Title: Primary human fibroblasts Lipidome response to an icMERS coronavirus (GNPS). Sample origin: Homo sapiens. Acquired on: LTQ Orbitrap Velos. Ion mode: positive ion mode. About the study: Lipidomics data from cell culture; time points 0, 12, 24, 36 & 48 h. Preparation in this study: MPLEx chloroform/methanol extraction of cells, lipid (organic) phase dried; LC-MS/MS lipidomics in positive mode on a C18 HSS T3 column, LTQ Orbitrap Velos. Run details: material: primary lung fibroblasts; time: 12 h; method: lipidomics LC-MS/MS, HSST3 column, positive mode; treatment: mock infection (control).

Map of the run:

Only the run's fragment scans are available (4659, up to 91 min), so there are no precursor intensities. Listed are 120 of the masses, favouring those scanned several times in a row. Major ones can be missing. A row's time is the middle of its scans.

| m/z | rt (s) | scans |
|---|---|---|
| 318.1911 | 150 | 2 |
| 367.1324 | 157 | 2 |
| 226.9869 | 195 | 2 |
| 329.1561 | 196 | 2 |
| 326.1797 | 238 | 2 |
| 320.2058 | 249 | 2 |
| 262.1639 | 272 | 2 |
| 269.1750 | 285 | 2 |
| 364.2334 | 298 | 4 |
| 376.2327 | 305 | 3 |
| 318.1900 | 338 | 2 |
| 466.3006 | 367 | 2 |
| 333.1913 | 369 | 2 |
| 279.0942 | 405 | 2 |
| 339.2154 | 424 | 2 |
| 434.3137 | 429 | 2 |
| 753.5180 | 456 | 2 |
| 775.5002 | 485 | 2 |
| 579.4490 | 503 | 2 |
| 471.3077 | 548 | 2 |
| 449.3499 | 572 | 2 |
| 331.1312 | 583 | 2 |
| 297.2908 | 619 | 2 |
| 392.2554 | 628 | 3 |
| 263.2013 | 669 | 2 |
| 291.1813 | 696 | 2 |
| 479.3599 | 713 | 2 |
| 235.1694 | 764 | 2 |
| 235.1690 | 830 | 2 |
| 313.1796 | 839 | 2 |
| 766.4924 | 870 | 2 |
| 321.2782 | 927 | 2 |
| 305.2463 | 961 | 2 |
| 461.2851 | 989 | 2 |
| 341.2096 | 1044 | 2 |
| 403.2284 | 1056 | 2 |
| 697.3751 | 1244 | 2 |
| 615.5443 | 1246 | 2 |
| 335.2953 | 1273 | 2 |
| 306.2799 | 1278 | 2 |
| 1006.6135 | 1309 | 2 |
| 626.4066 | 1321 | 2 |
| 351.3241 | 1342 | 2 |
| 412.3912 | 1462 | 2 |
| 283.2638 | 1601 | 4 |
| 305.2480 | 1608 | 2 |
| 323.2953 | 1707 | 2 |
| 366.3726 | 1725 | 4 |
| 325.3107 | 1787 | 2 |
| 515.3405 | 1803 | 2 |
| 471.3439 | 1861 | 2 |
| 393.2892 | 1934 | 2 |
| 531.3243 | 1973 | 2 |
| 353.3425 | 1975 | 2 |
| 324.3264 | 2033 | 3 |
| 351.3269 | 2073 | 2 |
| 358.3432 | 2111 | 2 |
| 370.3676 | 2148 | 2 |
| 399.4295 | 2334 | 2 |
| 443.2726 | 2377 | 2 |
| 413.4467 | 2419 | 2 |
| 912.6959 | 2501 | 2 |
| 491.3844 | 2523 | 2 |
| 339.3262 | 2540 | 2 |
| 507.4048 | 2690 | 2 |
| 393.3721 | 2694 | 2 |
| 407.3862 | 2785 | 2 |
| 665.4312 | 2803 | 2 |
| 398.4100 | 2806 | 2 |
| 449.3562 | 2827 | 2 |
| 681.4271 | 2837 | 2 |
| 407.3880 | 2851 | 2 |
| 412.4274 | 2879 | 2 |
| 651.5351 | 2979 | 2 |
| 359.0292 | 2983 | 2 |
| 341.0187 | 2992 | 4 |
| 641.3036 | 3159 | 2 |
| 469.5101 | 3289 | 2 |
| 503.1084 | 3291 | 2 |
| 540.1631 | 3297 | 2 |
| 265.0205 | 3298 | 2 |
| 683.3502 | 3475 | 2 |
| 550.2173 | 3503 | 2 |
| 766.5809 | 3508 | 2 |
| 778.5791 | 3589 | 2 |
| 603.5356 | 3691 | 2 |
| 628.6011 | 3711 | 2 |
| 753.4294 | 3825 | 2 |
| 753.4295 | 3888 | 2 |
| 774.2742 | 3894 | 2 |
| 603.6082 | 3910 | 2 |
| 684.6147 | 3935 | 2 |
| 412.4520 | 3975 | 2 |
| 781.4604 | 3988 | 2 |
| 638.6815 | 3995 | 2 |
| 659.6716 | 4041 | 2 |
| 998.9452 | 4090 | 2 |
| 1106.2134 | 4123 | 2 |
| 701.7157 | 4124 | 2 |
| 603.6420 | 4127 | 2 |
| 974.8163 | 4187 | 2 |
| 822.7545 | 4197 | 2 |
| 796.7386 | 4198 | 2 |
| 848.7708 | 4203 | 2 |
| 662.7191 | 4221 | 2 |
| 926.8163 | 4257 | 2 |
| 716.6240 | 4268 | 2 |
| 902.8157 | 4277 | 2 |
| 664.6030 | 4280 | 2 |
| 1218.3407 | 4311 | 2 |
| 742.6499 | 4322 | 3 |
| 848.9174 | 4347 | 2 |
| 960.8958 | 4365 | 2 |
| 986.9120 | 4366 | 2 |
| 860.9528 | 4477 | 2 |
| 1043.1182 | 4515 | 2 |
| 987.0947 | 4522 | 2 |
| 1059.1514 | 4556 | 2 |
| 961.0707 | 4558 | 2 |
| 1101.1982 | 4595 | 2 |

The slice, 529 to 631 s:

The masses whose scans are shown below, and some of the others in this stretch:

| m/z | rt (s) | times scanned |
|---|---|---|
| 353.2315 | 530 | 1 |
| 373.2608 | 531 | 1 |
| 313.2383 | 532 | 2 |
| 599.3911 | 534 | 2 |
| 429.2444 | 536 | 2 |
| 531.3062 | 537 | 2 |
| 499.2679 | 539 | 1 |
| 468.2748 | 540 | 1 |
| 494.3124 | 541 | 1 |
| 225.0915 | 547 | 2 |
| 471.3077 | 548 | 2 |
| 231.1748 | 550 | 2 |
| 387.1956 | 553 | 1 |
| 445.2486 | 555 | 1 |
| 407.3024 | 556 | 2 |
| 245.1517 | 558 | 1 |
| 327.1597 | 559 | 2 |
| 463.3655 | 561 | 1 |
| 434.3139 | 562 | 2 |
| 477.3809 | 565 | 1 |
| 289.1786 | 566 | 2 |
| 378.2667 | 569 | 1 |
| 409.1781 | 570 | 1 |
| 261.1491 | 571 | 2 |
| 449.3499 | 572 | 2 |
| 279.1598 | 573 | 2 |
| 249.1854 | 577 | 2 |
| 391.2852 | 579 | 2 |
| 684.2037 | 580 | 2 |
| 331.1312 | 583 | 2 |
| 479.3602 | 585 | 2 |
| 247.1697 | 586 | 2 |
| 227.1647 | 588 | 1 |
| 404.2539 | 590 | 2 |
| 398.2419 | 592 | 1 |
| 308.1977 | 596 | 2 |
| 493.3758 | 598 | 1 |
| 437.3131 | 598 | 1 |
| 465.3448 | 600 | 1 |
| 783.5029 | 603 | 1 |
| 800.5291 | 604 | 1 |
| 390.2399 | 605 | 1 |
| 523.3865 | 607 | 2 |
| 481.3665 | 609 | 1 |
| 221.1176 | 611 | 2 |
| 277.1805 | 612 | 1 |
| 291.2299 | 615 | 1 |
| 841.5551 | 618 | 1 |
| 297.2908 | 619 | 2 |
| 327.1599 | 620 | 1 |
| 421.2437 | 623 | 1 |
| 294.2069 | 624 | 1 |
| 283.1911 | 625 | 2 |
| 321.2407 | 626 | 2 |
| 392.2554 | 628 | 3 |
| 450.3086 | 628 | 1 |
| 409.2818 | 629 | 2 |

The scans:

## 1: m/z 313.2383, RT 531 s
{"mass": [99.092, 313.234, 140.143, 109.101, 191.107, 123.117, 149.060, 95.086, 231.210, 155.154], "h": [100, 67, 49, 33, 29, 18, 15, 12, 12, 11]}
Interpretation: Ion formula probably C18H33O4+. A better scan would help confirm this.

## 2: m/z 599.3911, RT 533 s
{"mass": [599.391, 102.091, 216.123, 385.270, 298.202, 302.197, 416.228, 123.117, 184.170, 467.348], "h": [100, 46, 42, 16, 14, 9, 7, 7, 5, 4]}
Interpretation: By mass alone: 123.117 C9H15+. Candidate ion formulas, none certain: C31H55N2O9+ 0.12.

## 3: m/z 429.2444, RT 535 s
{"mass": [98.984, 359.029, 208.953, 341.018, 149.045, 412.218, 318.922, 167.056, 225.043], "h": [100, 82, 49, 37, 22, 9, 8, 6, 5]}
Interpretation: Likely siloxane background ion.

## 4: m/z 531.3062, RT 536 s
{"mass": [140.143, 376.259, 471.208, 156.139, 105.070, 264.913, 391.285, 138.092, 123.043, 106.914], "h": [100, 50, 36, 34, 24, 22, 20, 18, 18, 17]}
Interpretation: By mass alone: 140.143 C9H18N+, 105.070 C8H9+.

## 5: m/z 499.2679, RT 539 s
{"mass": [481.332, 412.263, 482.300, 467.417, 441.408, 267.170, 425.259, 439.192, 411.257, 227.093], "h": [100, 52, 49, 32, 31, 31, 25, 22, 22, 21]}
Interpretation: Ion formula probably C27H40NaO7+. This ion alone may not settle the call.

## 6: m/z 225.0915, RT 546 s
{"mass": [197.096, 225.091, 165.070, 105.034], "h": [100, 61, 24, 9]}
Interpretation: Composition C15H13O2+; not identified further.
Fragment ions: 105.034 C7H5O+ loss of C8H8O; 165.070 C13H9+ loss of C2H4O2; 197.096 C14H13O+ loss of CO; 225.091 C15H13O2+ precursor

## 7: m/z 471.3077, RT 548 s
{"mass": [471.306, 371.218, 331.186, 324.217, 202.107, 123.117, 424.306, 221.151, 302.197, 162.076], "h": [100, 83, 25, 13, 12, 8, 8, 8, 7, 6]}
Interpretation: Ion formula probably C24H43N2O7+.
Fragment ions: 123.117 C9H15+; 162.076 C6H12NO4+; 202.107 C9H16NO4+; 221.151 C9H21N2O4+; 302.197 C15H28NO5+ loss of C9H15NO2; 324.217 C18H30NO4+ loss of C6H13NO3; 331.186 C15H27N2O6+ loss of C9H16O; 371.218 C18H31N2O6+ loss of C6H12O; 471.306 C24H43N2O7+ precursor

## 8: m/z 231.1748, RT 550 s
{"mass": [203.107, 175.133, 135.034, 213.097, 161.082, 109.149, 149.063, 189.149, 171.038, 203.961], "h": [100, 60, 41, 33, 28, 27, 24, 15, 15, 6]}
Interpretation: Composition C16H23O+; not identified further. A better scan would help confirm this. Some main peaks are unassigned, so the spectrum may be mixed.

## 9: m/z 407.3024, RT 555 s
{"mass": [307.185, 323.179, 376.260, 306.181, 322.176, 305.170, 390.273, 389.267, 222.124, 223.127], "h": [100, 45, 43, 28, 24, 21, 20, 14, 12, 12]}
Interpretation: Losses from the precursor: CH5N to 376.260.

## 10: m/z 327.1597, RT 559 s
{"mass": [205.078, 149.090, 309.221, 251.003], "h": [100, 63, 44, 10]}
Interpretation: Composition C20H23O4+; not identified further. A better scan would help confirm this. Some main peaks are unassigned, so the spectrum may be mixed.

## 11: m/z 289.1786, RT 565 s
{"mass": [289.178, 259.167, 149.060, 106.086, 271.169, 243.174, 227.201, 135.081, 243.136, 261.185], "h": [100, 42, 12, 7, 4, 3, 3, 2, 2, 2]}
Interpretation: Ion formula probably C18H25O3+. The call may need more than this one scan.

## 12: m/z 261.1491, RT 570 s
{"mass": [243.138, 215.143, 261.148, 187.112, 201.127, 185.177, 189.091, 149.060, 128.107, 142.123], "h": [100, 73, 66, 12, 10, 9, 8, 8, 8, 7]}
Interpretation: Ion C16H21O3+, likely [M+H]+ of C16H20O3; structure open.
Fragment ions: 149.060 C9H9O2+ loss of C7H12O; 187.112 C13H15O+ loss of C3H6O2; 189.091 C12H13O2+ loss of C4H8O; 201.127 C14H17O+ loss of C2H4O2; 215.143 C15H19O+ loss of CH2O2; 243.138 C16H19O2+ loss of H2O; 261.148 C16H21O3+ precursor

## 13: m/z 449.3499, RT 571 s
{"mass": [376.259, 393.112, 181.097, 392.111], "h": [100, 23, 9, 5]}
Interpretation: Candidate ion formulas, none certain: C25H45N4O3+ 0.12.

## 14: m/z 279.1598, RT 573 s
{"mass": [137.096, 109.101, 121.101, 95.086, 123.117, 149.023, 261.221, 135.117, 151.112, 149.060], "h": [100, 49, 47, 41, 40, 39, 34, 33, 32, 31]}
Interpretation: Ion C16H23O4+, likely [M+H]+ of C16H22O4; structure open.
Fragment ions: 95.086 C7H11+ loss of C9H12O4; 109.101 C8H13+ loss of C8H10O4; 121.101 C9H13+ loss of C7H10O4; 123.117 C9H15+ loss of C7H8O4; 135.117 C10H15+ loss of C6H8O4; 137.096 C9H13O+ loss of C7H10O3; 149.023 C8H5O3+ loss of C8H18O; 149.060 C9H9O2+ loss of C7H14O2; 151.112 C10H15O+ loss of C6H8O3
Ranked candidates for C16H22O4 [M+H]+: Dibutyl phthalate, CCCCOC(=O)c1ccccc1C(=O)OCCCC (0.10); other (0.90)

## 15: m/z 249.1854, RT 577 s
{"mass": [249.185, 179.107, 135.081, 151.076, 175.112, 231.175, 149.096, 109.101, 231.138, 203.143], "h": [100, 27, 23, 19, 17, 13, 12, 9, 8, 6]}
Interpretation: Composition C16H25O2+; not identified further.
Fragment ions: 109.101 C8H13+ loss of C8H12O2; 135.081 C9H11O+ loss of C7H14O; 149.096 C10H13O+ loss of C6H12O; 151.076 C9H11O2+ loss of C7H14; 175.112 C12H15O+ loss of C4H10O; 179.107 C11H15O2+ loss of C5H10; 203.143 C14H19O+ loss of C2H6O; 231.175 C16H23O+ loss of H2O; 249.185 C16H25O2+ precursor

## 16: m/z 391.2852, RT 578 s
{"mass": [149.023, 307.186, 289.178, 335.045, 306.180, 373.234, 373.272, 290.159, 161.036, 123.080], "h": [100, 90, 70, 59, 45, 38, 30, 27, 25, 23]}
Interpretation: Ion C24H39O4+, likely [M+H]+ of C24H38O4; structure open.

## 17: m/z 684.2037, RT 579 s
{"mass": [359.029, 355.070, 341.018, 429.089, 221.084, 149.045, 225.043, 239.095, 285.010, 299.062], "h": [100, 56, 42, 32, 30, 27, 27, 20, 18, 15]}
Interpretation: Likely siloxane background ion.

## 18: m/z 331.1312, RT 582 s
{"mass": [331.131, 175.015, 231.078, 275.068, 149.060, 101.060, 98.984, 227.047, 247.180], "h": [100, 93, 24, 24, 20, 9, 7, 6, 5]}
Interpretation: Ion formula probably C15H24O6P+.
Fragment ions: 98.984 H4O4P+; 101.060 C5H9O2+; 149.060 C9H9O2+ loss of C6H15O4P; 175.015 C6H8O4P+ loss of C9H16O2; 227.047 C10H12O4P+ loss of C5H12O2; 231.078 C10H16O4P+ loss of C5H8O2; 275.068 C11H16O6P+ loss of C4H8; 331.131 C15H24O6P+ precursor
Ranked candidates for C15H23O6P [M+H]+: CCCCOP(=O)(OCC1(CO)COC1)Oc1ccccc1 (in silico) (0.15); other (0.85)

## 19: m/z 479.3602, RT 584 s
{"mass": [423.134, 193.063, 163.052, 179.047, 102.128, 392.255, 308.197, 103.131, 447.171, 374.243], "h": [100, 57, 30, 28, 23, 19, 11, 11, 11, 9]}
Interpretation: By mass alone: 102.128 C6H16N+.

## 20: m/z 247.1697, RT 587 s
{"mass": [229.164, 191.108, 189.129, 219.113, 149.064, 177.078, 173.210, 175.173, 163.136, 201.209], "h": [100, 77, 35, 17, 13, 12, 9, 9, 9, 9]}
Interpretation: Ion formula probably C16H23O2+. Some main peaks are unassigned, so the spectrum may be mixed.

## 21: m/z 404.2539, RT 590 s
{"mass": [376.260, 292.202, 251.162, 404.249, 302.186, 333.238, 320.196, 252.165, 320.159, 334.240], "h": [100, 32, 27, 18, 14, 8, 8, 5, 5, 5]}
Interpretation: Ion formula probably C22H34N3O4+.
Fragment ions: 251.162 C13H21N3O2+•; 292.202 C16H26N3O2+ loss of C6H8O2; 302.186 C17H24N3O2+ loss of C5H10O2; 320.159 C16H22N3O4+ loss of C6H12; 320.196 C17H26N3O3+ loss of C5H8O; 334.240 C20H32NO3+ loss of C2H2N2O; 376.260 C21H34N3O3+ loss of CO

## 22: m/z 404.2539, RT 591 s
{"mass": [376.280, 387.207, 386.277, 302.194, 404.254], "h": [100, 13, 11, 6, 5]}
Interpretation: Ion formula probably C22H34N3O4+. A better scan would help confirm this. Some main peaks are unassigned, so the spectrum may be mixed.

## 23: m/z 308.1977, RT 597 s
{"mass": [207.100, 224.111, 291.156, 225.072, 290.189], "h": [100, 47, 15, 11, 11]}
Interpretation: Ion C16H26N3O3+, likely [M+H]+ of C16H25N3O3; structure open. A better scan would help confirm this.
Fragment ions: 207.100 C10H13N3O2+•

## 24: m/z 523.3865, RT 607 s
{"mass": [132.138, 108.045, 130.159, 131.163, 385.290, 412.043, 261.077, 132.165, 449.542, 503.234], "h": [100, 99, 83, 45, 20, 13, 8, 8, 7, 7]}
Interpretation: By mass alone: 132.138 C7H18NO+, 130.159 C8H20N+.

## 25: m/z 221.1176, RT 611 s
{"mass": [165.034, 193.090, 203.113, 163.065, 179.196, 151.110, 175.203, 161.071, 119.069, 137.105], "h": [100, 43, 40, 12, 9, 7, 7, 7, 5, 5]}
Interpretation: Composition C13H17O3+; not identified further. A better scan would help confirm this. Some main peaks are unassigned, so the spectrum may be mixed.

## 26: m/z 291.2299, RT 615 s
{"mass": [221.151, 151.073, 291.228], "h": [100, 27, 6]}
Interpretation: No confident match or formula.

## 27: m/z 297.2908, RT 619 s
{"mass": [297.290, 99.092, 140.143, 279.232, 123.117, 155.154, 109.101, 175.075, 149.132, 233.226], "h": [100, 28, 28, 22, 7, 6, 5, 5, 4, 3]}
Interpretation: Ion C18H37N2O+, likely [M+H]+ of C18H36N2O; structure open.
Fragment ions: 99.092 C5H11N2+ loss of C13H26O; 109.101 C8H13+ loss of C10H24N2O; 123.117 C9H15+ loss of C9H22N2O; 140.143 C9H18N+ loss of C9H19NO; 149.132 C11H17+; 155.154 C9H19N2+ loss of C9H18O; 233.226 C17H29+; 297.290 C18H37N2O+ precursor
Ranked candidates for C18H36N2O [M+H]+: N-(2,2,6,6-tetramethylpiperidin-4-yl)nonanamide, CCCCCCCCC(=O)NC1CC(C)(C)NC(C)(C)C1 (0.16); CC1(C)CC(OC2CC(C)(C)NC(C)(C)C2)CC(C)(C)N1 (0.14); CC1(C)CCCC(C)(C)N1N1C(C)(C)CC(O)CC1(C)C (0.10); other (0.60)

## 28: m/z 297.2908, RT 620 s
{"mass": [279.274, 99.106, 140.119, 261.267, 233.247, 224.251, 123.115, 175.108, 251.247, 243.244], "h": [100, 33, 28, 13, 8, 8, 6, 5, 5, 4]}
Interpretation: Composition C18H37N2O+; not identified further. A better scan would help confirm this. Some main peaks are unassigned, so the spectrum may be mixed.

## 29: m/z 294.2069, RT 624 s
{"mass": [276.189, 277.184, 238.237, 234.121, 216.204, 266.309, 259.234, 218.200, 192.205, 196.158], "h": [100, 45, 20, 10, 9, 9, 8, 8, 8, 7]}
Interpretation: Ion formula probably C17H28NO3+. Some main peaks are unassigned, so the spectrum may be mixed.

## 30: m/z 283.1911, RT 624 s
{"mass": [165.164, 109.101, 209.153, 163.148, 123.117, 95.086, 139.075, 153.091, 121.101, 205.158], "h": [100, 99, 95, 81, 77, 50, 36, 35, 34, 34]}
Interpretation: Ion C16H27O4+, likely [M+H]+ of C16H26O4; structure open.
Fragment ions: 95.086 C7H11+ loss of C9H16O4; 109.101 C8H13+ loss of C8H14O4; 121.101 C9H13+ loss of C7H14O4; 123.117 C9H15+ loss of C7H12O4; 139.075 C8H11O2+ loss of C8H16O2; 153.091 C9H13O2+ loss of C7H14O2; 163.148 C12H19+ loss of C4H8O4; 165.164 C12H21+ loss of C4H6O4; 205.158 C14H21O+ loss of C2H6O3; 209.153 C13H21O2+ loss of C3H6O2

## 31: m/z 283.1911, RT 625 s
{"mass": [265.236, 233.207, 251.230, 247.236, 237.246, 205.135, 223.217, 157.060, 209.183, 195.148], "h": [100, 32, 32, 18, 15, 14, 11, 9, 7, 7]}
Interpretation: Ion formula probably C16H27O4+. A better scan would help confirm this. Some main peaks are unassigned, so the spectrum may be mixed.

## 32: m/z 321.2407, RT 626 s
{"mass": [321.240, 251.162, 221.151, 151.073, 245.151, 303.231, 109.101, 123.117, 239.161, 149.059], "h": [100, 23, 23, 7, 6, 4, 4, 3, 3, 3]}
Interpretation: Ion formula probably C18H34NaO3+. The call may need more than this one scan.
Fragment ions: 109.101 C8H13+; 123.117 C9H15+ loss of C9H19NaO3; 151.073 C7H12NaO2+ loss of C11H22O; 221.151 C12H22NaO2+ loss of C6H12O; 239.161 C12H24NaO3+ loss of C6H10; 251.162 C13H24NaO3+ loss of C5H10; 303.231 C18H32NaO2+ loss of H2O; 321.240 C18H34NaO3+ precursor

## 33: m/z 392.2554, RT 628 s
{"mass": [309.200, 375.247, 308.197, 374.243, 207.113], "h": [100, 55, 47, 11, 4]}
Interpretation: Composition C21H34N3O4+; not identified further. A better scan would help confirm this. Some main peaks are unassigned, so the spectrum may be mixed.

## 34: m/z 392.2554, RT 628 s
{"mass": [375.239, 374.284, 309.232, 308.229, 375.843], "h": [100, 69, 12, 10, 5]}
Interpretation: Composition C21H34N3O4+; not identified further. A better scan would help confirm this. Some main peaks are unassigned, so the spectrum may be mixed.

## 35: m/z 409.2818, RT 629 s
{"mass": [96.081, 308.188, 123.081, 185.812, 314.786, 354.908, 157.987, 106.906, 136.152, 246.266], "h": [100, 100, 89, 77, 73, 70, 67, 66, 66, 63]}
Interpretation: Ion formula probably C21H37N4O4+. This ion alone may not settle the call.

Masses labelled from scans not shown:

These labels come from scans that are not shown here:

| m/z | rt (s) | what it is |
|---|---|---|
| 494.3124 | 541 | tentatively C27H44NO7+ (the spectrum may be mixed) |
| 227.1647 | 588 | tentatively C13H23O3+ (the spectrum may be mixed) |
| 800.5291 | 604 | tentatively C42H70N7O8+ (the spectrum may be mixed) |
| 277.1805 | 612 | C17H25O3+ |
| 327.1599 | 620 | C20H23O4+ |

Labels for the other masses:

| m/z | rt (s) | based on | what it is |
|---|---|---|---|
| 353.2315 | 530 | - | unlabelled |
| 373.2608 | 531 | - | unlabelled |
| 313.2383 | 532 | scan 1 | tentatively C18H33O4+ |
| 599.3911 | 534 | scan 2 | unlabelled |
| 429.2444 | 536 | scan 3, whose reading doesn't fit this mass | unlabelled |
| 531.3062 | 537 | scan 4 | unlabelled |
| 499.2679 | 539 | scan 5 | tentatively C27H40NaO7+ |
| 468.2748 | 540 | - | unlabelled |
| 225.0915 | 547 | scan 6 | C15H13O2+ |
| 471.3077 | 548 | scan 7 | tentatively C24H43N2O7+ |
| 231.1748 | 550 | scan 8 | probably C16H23O+ (the spectrum may be mixed) |
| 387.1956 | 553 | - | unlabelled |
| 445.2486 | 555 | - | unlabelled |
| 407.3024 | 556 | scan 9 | unlabelled |
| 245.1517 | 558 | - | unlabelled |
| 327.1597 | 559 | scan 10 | probably C20H23O4+ (the spectrum may be mixed) |
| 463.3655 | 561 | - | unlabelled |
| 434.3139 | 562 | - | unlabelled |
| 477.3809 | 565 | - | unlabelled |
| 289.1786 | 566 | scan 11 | tentatively C18H25O3+ |
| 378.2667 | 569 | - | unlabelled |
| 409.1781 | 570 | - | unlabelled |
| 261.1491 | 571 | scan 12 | probably C16H20O3 [M+H]+ |
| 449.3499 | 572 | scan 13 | unlabelled |
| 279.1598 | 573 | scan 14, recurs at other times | probably C16H22O4 [M+H]+ (perhaps background, or a peak's tail) |
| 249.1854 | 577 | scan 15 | C16H25O2+ |
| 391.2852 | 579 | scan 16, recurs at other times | probably C24H38O4 [M+H]+ (perhaps background, or a peak's tail) |
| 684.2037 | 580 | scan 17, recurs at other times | probably a siloxane background ion (perhaps background, or a peak's tail) |
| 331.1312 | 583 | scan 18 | tentatively C15H24O6P+ |
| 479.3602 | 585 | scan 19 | unlabelled |
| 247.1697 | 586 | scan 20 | tentatively C16H23O2+ (the spectrum may be mixed) |
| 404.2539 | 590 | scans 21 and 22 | tentatively C22H34N3O4+ |
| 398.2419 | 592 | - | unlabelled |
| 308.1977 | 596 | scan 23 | probably C16H25N3O3 [M+H]+ |
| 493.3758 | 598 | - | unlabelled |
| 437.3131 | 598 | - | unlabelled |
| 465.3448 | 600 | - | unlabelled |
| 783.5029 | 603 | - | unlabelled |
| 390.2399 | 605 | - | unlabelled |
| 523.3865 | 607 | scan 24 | unlabelled |
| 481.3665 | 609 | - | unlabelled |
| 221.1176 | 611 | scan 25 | probably C13H17O3+ (the spectrum may be mixed) |
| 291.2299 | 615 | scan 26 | unlabelled |
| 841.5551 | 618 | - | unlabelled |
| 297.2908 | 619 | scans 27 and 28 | probably C18H36N2O [M+H]+ |
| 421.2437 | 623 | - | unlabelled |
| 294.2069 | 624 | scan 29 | tentatively C17H28NO3+ (the spectrum may be mixed) |
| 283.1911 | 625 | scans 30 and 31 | probably C16H26O4 [M+H]+ |
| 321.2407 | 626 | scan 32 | tentatively C18H34NaO3+ |
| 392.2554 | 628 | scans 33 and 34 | probably C21H34N3O4+ (the spectrum may be mixed) |
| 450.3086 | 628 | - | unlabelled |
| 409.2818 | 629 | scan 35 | tentatively C21H37N4O4+ |